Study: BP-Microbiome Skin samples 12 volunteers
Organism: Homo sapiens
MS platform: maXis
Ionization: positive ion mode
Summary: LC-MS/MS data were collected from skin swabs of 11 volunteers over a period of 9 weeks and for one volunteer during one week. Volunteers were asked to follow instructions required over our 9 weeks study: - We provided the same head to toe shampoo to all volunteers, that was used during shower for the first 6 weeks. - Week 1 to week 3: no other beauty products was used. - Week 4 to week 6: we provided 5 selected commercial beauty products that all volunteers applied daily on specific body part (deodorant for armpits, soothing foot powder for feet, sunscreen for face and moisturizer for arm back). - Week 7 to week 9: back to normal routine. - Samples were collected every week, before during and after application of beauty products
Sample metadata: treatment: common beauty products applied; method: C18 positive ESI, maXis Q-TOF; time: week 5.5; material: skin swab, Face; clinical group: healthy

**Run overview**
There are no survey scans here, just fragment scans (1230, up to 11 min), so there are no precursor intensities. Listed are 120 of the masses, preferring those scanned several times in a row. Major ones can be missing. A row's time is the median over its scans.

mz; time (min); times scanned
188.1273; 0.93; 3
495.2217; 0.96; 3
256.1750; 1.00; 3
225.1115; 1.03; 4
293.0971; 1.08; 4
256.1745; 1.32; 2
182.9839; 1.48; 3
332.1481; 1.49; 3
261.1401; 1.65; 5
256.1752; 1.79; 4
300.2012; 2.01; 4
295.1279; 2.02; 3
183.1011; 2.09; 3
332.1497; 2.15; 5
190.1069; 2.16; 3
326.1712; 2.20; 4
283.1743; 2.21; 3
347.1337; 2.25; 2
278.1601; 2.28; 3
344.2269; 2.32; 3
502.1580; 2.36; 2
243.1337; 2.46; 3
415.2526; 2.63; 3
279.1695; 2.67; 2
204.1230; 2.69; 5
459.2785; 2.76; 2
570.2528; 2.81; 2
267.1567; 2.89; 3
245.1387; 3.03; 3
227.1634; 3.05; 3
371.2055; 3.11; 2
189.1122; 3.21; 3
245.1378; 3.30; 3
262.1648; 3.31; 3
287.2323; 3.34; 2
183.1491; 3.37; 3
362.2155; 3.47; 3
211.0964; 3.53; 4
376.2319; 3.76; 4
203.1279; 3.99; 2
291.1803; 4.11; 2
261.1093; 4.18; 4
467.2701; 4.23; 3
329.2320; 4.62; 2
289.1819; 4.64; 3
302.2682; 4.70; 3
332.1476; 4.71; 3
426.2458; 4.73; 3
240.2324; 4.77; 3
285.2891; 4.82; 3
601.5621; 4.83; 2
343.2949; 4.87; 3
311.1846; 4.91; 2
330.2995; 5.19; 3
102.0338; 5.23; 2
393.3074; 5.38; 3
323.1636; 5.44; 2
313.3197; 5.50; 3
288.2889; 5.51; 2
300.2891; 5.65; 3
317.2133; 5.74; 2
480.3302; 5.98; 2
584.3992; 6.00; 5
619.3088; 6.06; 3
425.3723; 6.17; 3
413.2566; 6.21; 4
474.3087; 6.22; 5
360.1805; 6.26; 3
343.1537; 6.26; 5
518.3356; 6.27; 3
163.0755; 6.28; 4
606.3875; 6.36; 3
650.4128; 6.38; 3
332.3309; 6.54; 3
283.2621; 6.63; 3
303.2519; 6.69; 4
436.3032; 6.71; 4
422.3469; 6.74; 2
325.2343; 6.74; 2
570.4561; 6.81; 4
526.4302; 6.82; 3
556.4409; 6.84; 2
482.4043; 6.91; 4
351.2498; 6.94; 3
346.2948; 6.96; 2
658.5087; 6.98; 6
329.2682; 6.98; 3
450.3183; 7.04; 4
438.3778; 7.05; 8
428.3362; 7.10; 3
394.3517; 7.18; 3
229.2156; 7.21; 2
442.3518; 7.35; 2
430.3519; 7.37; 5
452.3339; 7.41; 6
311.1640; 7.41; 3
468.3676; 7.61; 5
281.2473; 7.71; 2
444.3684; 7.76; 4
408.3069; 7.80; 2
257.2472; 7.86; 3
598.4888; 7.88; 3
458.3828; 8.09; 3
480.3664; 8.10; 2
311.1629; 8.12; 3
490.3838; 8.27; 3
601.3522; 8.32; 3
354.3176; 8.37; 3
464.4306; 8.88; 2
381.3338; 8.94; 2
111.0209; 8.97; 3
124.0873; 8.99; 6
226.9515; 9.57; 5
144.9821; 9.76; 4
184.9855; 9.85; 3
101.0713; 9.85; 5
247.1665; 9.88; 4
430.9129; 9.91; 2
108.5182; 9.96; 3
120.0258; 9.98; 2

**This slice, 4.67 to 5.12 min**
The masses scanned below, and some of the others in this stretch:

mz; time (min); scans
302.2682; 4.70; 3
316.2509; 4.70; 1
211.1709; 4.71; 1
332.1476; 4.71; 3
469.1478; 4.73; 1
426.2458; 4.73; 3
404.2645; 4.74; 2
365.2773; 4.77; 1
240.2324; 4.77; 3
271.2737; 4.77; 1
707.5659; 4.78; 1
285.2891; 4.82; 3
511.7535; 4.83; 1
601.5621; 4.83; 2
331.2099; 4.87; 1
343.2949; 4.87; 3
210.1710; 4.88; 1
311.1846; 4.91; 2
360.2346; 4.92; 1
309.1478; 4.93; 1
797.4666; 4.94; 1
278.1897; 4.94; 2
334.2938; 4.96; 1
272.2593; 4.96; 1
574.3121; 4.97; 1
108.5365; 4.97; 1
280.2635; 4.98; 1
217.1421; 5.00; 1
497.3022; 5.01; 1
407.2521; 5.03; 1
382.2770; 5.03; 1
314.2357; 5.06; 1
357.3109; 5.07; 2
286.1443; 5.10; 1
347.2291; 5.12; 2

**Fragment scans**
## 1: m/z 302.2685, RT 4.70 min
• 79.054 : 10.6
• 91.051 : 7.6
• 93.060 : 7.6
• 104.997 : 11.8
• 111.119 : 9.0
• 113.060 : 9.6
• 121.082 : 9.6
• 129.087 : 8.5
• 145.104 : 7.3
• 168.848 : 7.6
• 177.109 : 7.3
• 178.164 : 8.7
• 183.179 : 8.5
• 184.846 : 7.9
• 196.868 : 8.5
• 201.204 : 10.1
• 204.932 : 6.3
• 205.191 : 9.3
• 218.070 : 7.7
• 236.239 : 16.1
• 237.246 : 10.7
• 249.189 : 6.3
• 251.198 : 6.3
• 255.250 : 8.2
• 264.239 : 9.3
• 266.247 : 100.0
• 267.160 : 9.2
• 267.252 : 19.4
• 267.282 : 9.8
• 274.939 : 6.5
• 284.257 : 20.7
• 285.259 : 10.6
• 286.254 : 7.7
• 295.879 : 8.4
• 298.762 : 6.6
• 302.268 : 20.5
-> Precursor loses H2O to 284.257, 2 H2O to 266.247. Tentative composition C17H36NO3+. (p = 0.84)

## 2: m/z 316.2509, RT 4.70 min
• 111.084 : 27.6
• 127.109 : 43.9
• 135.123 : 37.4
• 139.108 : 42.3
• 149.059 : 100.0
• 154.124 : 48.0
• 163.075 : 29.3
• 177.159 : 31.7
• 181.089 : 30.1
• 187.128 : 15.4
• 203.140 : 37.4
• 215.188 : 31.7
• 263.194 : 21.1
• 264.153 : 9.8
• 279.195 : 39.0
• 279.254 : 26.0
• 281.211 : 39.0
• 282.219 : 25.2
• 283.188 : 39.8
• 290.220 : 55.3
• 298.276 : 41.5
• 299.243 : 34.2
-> Tentative composition C17H34NO4+. A better scan would help confirm this. Much of the strong signal is not assigned to this ion.

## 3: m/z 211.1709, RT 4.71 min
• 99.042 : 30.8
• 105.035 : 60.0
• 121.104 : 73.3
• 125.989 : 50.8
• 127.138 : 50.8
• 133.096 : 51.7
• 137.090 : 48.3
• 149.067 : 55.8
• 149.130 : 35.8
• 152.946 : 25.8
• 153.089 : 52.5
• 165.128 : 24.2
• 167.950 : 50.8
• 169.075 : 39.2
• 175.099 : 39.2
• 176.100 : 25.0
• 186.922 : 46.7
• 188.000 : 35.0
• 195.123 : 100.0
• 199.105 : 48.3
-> Precursor loses C2H6O to 165.128. Formula: undetermined. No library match.

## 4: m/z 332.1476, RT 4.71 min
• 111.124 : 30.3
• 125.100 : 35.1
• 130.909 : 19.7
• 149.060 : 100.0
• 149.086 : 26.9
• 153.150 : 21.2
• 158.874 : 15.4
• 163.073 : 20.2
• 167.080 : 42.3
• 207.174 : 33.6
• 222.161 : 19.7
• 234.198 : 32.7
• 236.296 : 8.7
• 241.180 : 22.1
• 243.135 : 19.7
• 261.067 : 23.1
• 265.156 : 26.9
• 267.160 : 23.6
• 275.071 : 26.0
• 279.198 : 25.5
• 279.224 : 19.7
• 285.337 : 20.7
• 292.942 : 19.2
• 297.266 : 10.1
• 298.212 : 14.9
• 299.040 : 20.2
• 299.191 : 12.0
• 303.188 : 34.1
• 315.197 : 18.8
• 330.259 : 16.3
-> Tentative composition C18H22NO5+. A better scan would help confirm this. Much of the strong signal is not assigned to this ion.

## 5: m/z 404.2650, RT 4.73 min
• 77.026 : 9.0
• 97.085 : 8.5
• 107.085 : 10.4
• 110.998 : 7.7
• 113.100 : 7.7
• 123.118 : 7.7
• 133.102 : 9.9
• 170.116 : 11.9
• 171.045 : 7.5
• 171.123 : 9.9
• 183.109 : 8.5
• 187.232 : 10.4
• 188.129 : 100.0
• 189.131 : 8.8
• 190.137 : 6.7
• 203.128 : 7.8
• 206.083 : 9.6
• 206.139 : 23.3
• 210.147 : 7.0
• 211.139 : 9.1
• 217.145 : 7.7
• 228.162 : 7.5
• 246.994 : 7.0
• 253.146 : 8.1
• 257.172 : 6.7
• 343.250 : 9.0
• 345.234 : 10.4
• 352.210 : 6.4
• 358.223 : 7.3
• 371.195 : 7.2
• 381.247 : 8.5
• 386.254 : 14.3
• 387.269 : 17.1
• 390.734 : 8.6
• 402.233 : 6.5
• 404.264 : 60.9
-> Precursor loses H2O to 386.254. By mass alone: 133.102 C10H13+, 123.118 C9H15+. Formula: undetermined. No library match.

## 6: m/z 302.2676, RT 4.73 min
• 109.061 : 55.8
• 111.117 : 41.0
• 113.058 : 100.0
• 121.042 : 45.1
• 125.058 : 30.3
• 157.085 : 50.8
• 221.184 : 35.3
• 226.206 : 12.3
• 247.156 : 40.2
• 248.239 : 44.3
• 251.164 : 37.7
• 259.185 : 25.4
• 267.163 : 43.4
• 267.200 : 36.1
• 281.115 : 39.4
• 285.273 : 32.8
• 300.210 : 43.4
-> Composition C17H36NO3+; not identified further. A better scan would help confirm this. Much of the strong signal is not assigned to this ion.

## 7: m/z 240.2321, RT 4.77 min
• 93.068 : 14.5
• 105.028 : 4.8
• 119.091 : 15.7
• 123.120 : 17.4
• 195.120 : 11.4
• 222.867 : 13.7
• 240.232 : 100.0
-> Tentative composition C15H30NO+. Possibly formed in the source.

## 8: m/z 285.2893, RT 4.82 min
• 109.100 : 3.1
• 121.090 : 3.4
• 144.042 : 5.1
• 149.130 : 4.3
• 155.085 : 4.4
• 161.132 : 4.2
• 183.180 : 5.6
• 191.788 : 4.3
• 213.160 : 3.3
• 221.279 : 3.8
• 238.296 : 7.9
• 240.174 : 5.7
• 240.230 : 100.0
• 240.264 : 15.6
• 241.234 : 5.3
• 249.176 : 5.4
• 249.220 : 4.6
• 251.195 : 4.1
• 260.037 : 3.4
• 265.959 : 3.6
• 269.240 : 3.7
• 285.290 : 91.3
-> Precursor loses C2H7N to 240.230. Ion C17H37N2O+, likely [M+H]+ of C17H36N2O; structure open. A better scan would help confirm this. (p = 0.89).
Structure candidates for C17H36N2O [M+H]+, most likely first: N-[2-(dimethylamino)ethyl]tridecanamide, CCCCCCCCCCCCC(=O)NCCN(C)C: 0.11; N-[3-(Dimethylamino)propyl]dodecanamide, CCCCCCCCCCCC(=O)NCCCN(C)C: 0.07; N-[3-(ethylamino)propyl]dodecanamide, CCCCCCCCCCCC(=O)NCCCNCC: 0.07; something else: 0.75

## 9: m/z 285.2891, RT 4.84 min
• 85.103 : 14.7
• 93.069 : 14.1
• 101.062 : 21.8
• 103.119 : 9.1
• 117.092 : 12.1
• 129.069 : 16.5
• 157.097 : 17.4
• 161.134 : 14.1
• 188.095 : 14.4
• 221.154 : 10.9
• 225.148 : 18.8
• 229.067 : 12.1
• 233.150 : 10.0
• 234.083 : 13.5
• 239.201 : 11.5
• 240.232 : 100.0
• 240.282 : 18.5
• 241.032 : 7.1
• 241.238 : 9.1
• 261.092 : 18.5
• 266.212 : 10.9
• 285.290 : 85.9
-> Precursor loses C2H7N to 240.232. Composition C17H37N2O+; not identified further. A better scan would help confirm this.

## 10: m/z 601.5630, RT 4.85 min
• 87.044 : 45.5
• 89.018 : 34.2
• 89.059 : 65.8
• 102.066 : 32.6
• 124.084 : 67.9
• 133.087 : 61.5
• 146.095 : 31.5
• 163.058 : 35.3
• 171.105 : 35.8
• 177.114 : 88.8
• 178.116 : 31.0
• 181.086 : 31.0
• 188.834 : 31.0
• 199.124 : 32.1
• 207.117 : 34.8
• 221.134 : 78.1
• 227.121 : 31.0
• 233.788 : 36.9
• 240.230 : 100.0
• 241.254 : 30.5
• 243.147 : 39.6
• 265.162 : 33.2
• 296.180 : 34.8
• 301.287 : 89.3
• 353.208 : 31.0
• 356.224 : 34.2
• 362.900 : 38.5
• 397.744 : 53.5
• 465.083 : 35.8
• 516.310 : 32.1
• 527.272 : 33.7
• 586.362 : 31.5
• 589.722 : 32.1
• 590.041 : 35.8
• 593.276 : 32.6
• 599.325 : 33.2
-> Tentative composition C34H73N4O4+. A better scan would help confirm this.

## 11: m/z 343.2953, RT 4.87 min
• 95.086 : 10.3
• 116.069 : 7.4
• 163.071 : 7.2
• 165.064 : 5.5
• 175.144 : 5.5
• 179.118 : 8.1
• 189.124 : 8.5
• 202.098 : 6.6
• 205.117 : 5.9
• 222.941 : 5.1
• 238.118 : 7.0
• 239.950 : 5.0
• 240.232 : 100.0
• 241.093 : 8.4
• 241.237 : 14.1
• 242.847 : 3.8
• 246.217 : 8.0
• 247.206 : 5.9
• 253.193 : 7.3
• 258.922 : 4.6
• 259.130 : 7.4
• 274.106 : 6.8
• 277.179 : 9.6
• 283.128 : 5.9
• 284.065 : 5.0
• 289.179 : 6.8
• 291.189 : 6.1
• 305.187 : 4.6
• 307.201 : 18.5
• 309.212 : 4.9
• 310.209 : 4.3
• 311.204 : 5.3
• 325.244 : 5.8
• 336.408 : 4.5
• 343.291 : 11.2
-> Tentative composition C19H39N2O3+. (p = 0.90) Likely class: Carboxylic acids and derivatives.

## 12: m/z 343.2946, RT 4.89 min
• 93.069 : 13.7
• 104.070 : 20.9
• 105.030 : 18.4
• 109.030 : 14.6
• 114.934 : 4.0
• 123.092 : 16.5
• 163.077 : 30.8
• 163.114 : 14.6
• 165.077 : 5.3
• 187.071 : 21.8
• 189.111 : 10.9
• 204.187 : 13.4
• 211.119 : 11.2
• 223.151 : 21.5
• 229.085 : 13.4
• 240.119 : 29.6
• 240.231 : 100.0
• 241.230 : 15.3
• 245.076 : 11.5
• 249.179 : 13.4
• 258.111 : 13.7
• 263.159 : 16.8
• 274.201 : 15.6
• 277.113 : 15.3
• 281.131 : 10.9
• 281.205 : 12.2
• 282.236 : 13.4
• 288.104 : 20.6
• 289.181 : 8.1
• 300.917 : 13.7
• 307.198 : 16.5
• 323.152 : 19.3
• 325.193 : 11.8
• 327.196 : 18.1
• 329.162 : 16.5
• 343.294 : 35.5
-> Tentative composition C19H39N2O3+. Much of the strong signal is not assigned to this ion.

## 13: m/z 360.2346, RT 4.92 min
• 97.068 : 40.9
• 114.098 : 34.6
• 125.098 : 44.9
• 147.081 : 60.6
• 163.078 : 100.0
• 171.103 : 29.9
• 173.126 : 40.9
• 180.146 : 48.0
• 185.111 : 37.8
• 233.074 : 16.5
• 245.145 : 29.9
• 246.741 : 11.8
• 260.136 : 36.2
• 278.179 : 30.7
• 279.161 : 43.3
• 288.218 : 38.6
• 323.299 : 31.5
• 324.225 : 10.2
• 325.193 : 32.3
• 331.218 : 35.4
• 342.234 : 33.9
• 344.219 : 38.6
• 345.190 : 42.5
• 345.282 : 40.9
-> Tentative composition C16H35NNaO6+. Another ion of the same compound would help confirm this. Much of the strong signal is not assigned to this ion.

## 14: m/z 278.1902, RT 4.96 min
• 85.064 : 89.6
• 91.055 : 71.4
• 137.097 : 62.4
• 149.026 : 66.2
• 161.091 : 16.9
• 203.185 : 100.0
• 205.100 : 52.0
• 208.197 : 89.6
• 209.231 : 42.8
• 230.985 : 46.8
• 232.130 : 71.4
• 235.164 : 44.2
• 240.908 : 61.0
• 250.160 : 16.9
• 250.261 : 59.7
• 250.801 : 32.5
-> Precursor loses C2H4 to 250.160. By mass alone: 91.055 C7H7+. Formula: undetermined. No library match.

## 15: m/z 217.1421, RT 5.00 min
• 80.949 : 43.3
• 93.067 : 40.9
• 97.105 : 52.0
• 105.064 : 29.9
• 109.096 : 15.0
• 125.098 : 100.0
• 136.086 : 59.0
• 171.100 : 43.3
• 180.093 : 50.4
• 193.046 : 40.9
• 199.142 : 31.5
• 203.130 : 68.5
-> Precursor loses C2H6O to 171.100. Formula: undetermined. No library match.

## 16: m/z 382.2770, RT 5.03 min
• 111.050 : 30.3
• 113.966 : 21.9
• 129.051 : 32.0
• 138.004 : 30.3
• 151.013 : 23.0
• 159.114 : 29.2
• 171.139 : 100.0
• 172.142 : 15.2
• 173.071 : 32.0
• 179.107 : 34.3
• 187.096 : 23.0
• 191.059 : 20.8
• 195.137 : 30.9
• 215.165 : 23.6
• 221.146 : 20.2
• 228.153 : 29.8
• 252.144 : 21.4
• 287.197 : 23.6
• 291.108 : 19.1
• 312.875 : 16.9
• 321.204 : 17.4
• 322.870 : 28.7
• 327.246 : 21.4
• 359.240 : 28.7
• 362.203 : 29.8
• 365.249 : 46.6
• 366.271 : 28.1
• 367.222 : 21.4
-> Precursor loses NH3 to 365.249. Tentative composition C18H40NO7+. A better scan would help confirm this. Much of the strong signal is not assigned to this ion.

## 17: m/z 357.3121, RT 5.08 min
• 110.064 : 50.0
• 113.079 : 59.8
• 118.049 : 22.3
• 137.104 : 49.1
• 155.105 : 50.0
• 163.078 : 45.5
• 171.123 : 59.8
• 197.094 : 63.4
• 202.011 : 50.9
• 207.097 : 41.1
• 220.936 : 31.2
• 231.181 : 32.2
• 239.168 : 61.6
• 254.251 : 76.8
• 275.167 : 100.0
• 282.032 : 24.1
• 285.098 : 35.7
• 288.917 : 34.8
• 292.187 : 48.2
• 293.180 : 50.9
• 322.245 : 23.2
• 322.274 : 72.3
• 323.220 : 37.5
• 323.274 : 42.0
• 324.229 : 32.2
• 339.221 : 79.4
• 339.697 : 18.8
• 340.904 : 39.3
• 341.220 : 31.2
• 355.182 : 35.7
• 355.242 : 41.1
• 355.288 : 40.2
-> Precursor loses H2O + NH3 to 322.274. By mass alone: 118.049 C4H8NO3+. Formula: undetermined. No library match.

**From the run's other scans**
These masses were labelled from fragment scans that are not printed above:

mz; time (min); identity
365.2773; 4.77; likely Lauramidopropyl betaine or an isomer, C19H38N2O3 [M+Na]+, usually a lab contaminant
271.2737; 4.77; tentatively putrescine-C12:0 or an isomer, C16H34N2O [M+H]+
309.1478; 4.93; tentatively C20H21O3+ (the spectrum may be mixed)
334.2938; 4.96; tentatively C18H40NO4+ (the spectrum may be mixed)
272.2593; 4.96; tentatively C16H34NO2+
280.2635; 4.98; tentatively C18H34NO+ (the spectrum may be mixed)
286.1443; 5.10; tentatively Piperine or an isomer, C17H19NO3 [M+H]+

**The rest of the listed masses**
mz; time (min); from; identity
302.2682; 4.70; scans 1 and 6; tentatively C17H36NO3+
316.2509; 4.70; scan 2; tentatively C17H34NO4+ (the spectrum may be mixed)
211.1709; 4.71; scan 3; unknown
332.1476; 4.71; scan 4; tentatively C18H22NO5+ (the spectrum may be mixed)
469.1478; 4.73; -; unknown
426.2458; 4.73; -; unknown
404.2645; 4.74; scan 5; unknown
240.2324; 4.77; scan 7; tentatively C15H30NO+
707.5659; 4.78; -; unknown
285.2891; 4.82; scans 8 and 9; probably C17H36N2O [M+H]+
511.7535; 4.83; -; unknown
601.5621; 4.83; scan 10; tentatively C34H73N4O4+
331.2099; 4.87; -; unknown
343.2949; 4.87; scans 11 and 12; tentatively C19H39N2O3+
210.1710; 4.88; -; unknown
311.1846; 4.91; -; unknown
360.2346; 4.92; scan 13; tentatively C16H35NNaO6+ (the spectrum may be mixed)
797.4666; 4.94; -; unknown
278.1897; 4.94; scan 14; unknown
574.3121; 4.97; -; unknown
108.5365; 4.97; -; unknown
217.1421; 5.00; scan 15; unknown
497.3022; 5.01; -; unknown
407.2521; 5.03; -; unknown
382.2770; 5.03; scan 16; tentatively C18H40NO7+ (the spectrum may be mixed)
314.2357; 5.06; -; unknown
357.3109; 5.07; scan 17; unknown
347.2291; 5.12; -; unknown